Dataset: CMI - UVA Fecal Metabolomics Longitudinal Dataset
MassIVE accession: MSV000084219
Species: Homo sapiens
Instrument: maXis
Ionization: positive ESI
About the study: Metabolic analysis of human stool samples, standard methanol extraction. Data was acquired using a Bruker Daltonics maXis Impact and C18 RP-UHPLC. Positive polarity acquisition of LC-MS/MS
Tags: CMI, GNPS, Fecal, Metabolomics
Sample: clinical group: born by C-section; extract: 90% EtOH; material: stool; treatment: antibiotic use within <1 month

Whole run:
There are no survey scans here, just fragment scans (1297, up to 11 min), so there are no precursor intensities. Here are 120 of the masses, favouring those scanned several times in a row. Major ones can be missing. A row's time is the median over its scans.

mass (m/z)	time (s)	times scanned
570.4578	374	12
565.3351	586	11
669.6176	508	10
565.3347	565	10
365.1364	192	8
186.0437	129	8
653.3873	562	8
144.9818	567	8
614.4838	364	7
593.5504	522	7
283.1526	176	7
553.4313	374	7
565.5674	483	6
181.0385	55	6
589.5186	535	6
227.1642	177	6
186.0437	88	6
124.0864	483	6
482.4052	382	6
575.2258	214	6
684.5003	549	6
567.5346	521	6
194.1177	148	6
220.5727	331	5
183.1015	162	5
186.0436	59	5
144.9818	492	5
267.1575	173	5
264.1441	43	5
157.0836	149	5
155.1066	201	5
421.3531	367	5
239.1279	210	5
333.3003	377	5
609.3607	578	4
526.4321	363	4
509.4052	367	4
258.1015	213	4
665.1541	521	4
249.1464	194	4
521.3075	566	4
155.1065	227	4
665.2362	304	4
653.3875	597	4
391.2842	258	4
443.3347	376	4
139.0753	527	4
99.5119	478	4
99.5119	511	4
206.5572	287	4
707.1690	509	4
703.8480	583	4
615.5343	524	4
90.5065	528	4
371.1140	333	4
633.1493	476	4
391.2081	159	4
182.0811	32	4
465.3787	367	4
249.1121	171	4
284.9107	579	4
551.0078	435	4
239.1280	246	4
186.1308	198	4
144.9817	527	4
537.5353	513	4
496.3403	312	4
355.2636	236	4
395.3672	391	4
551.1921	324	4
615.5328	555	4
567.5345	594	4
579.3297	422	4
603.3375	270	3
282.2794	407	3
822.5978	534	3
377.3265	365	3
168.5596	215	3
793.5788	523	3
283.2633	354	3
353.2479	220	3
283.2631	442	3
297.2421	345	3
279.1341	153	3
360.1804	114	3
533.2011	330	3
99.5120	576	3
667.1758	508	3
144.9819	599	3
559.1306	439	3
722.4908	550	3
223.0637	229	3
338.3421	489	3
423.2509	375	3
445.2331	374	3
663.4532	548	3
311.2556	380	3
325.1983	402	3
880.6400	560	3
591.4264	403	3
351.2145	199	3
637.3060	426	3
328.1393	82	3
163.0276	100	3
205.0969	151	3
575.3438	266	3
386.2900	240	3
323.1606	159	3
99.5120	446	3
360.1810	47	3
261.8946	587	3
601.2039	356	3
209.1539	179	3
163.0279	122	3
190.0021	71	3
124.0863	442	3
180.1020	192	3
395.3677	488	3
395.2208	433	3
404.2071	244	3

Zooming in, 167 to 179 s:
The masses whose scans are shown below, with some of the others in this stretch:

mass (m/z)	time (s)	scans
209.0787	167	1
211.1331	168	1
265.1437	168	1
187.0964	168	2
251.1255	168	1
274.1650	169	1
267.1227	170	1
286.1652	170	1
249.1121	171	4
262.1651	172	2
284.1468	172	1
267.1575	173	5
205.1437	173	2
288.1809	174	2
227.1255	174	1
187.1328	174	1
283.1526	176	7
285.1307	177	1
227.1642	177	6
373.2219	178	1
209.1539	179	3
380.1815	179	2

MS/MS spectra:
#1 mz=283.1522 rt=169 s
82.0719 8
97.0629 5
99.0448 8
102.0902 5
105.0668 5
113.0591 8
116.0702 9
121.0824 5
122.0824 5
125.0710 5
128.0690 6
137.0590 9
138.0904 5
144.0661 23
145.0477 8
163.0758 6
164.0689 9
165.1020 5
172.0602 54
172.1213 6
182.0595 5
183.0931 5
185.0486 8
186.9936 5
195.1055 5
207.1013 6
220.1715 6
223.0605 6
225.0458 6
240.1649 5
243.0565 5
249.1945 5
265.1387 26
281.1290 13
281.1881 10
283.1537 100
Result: Small ions: 116.0702 C5H10NO2+, 99.0448 C5H7O2+.

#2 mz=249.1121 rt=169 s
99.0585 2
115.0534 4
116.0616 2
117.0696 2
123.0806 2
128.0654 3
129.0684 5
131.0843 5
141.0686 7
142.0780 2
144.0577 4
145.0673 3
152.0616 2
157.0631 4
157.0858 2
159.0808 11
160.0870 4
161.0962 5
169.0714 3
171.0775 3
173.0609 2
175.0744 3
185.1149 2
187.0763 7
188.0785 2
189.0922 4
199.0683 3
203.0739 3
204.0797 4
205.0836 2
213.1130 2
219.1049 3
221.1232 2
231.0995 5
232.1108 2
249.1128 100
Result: Neutral losses: C5H8O4 to 117.0696. Composition C14H17O4+; not identified further. A better scan would help confirm this.

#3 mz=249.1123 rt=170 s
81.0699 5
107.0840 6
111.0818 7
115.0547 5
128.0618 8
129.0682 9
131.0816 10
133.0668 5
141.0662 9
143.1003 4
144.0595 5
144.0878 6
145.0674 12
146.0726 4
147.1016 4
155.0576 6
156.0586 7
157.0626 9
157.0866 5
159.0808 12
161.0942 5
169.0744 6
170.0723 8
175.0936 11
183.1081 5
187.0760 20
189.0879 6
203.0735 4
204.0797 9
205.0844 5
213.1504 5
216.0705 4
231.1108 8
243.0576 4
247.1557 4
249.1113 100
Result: Composition C14H17O4+; not identified further.

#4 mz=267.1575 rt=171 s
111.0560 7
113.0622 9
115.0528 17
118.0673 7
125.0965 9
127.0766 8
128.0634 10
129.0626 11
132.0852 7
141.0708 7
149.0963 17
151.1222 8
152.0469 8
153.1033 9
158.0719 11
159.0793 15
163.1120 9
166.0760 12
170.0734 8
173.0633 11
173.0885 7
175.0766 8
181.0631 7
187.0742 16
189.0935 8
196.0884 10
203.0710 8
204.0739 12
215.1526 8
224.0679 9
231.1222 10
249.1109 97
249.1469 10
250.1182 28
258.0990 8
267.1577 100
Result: Neutral losses: H2O to 249.1469. Ion formula probably C15H23O4+. A better scan would help confirm this.

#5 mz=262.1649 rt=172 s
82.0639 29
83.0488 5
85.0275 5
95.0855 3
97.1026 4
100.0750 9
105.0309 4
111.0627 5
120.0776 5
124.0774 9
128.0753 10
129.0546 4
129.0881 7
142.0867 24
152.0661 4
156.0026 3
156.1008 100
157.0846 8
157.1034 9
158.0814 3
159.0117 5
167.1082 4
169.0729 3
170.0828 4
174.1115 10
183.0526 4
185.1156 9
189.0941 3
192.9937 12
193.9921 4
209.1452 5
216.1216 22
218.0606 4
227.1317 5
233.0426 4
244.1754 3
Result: Neutral losses: C2H6O to 216.1216. Ion formula probably C12H24NO5+. A better scan would help confirm this.

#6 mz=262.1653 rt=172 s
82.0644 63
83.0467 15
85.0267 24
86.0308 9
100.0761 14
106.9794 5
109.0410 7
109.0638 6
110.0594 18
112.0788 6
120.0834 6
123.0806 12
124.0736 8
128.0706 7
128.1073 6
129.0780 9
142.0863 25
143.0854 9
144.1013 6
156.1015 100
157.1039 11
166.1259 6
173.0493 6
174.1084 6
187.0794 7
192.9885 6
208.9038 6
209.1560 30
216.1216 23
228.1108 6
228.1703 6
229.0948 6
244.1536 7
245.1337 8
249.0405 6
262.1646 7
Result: Assigned ions: 216.1216 C10H18NO4+, 156.1015 C8H14NO2+, 142.0863 C7H12NO2+, 110.0594 C6H8NO+, 100.0761 C5H10NO+, 82.0644 C5H8N+. Ion C12H24NO5+, likely [M+H]+ of C12H23NO5; structure open.
Structure candidates for C12H23NO5 [M+H]+, most likely first:
- methyl 4-(2,2-diethoxyethyl)morpholine-3-carboxylate, CCOC(CN1CCOCC1C(=O)OC)OCC: 0.06
- CCOC(CN1CC(O)CC1C(=O)OC)OCC: 0.05
- other: 0.89

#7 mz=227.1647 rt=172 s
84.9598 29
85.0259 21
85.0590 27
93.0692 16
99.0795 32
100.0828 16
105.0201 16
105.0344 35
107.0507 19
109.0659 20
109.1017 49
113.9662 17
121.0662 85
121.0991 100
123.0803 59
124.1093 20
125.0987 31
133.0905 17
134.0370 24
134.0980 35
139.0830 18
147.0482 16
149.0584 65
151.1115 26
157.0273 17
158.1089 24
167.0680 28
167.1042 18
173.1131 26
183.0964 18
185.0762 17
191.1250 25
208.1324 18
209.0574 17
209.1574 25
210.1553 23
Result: Ion formula probably C13H23O3+. Some main peaks are unassigned, so the spectrum may be mixed.

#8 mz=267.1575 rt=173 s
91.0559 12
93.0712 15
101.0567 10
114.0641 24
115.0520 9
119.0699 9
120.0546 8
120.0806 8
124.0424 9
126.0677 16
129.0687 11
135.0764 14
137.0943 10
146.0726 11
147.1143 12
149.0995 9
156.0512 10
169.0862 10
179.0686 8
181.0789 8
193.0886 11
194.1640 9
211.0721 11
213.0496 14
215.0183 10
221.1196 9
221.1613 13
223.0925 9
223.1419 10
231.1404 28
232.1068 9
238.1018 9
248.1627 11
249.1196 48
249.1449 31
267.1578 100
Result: Small ions: 120.0806 C8H10N+, 119.0699 C5H11O3+. Commonly read as 120.0806 (phenylalanine immonium), though other structures fit.

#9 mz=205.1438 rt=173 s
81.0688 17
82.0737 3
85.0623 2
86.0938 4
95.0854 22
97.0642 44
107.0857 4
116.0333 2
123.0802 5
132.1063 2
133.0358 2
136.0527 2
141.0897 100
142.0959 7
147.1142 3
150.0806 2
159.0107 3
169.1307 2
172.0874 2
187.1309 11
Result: Composition C10H21O4+; not identified further. A better scan would help confirm this.

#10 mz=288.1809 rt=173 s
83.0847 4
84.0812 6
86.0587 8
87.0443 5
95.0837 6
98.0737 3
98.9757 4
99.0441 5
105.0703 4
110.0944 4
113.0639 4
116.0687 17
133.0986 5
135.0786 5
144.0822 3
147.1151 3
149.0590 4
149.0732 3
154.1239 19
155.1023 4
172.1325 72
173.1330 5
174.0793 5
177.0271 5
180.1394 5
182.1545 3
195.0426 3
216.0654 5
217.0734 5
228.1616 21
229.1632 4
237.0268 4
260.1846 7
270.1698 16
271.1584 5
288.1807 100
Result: Neutral losses: H2O to 270.1698. Peaks explained: 270.1698 C14H24NO4+, 172.1325 C9H18NO2+. Ion C14H26NO5+, likely [M+H]+ of C14H25NO5; structure open.

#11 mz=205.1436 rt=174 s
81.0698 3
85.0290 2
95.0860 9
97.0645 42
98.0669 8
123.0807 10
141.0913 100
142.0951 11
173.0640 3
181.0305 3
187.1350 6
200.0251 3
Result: Assigned ions: 141.0913 C8H13O2+, 97.0645 C6H9O+. Ion C10H21O4+, likely [M+H]+ of C10H20O4; structure open.

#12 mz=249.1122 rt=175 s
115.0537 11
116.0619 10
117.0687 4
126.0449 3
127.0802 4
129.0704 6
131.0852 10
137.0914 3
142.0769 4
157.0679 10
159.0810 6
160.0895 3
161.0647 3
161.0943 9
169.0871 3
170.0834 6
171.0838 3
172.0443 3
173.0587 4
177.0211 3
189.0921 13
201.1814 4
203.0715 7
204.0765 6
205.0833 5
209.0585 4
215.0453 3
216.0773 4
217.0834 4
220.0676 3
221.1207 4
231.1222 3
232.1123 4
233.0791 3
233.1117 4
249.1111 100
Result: Neutral losses: C5H8O4 to 117.0687. Composition C14H17O4+; not identified further.

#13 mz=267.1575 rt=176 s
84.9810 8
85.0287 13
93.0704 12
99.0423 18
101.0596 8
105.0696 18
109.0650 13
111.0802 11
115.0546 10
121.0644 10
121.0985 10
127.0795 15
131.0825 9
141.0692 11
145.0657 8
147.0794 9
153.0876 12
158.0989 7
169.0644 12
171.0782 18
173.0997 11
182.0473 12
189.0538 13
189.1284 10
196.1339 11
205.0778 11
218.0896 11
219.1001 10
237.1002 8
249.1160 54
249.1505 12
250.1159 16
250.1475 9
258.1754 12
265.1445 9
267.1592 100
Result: Neutral losses: C6H10O4 to 121.0985. Composition C15H23O4+; not identified further. A better scan would help confirm this.

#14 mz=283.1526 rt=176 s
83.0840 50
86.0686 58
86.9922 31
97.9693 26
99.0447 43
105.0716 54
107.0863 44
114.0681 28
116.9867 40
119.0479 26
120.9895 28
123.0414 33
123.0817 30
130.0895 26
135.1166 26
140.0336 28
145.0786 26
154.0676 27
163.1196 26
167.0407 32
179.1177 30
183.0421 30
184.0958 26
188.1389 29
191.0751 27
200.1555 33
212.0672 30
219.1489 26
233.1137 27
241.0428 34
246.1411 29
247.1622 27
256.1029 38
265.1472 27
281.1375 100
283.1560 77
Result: Ion formula probably C15H23O5+. A better scan would help confirm this. Some main peaks are unassigned, so the spectrum may be mixed.

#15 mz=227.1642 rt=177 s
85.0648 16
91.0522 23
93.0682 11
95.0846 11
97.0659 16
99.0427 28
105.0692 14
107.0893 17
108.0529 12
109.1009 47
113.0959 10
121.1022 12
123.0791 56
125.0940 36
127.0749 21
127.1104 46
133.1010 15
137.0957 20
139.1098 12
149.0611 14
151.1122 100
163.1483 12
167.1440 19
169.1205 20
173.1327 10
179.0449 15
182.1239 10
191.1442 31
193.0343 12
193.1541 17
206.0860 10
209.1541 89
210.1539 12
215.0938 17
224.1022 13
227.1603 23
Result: Neutral losses: H2O to 209.1541, 3 H2O to 173.1327, C2H4O2 to 167.1440, CH2O2 + H2O to 163.1483. Assigned product ions: 209.1541 C13H21O2+, 151.1122 C10H15O+. Ion C13H23O3+, likely [M+H]+ of C13H22O3; structure open.
Structure candidates for C13H22O3 [M+H]+, most likely first:
- 6,6-dimethyl-2,5,10-undecanetrione, CC(=O)CCCC(C)(C)C(=O)CCC(C)=O: 0.18
- other: 0.82

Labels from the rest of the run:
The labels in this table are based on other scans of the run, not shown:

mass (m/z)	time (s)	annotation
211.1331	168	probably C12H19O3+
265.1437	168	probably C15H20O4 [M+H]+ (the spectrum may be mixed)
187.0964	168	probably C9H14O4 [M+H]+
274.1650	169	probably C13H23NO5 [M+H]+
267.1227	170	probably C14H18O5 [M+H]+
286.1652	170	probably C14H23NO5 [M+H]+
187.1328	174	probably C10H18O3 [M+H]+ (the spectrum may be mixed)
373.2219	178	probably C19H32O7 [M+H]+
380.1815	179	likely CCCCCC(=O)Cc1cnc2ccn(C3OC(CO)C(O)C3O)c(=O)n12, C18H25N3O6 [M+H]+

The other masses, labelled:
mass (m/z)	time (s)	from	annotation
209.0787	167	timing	probably [M+Na]+ of the molecule that gives 187.0964 (C9H14O4)
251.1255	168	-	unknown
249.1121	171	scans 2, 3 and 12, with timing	probably [M+H-H2O]+ of the molecule that gives 267.1227 (C14H18O5)
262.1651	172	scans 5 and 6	probably C12H23NO5 [M+H]+
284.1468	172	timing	probably [M+Na]+ of the molecule that gives 262.1651 (C12H23NO5)
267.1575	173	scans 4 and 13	tentatively C15H23O4+
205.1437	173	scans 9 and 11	probably C10H20O4 [M+H]+
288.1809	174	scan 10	probably C14H25NO5 [M+H]+
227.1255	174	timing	probably [M+Na]+ of the molecule that gives 205.1437 (C10H20O4)
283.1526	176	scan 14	tentatively C15H23O5+ (the spectrum may be mixed)
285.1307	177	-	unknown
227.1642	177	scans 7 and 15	probably C13H22O3 [M+H]+
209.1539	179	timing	probably [M+H-H2O]+ of the molecule that gives 227.1642 (C13H22O3)

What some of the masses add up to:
- At 168 s, 2 masses probably come from one molecule, C9H14O4: 187.0964 [M+H]+ and 209.0787 [M+Na]+.
- At 170 s, 2 masses probably come from one molecule, C14H18O5: 267.1227 [M+H]+ and 249.1121 [M+H-H2O]+.
- At 172 s, 2 masses probably come from one molecule, C12H23NO5: 262.1651 [M+H]+ and 284.1468 [M+Na]+.
- At 173 s, 2 masses probably come from one molecule, C10H20O4: 205.1437 [M+H]+ and 227.1255 [M+Na]+.
- At 177 s, 2 masses probably come from one molecule, C13H22O3: 227.1642 [M+H]+ and 209.1539 [M+H-H2O]+.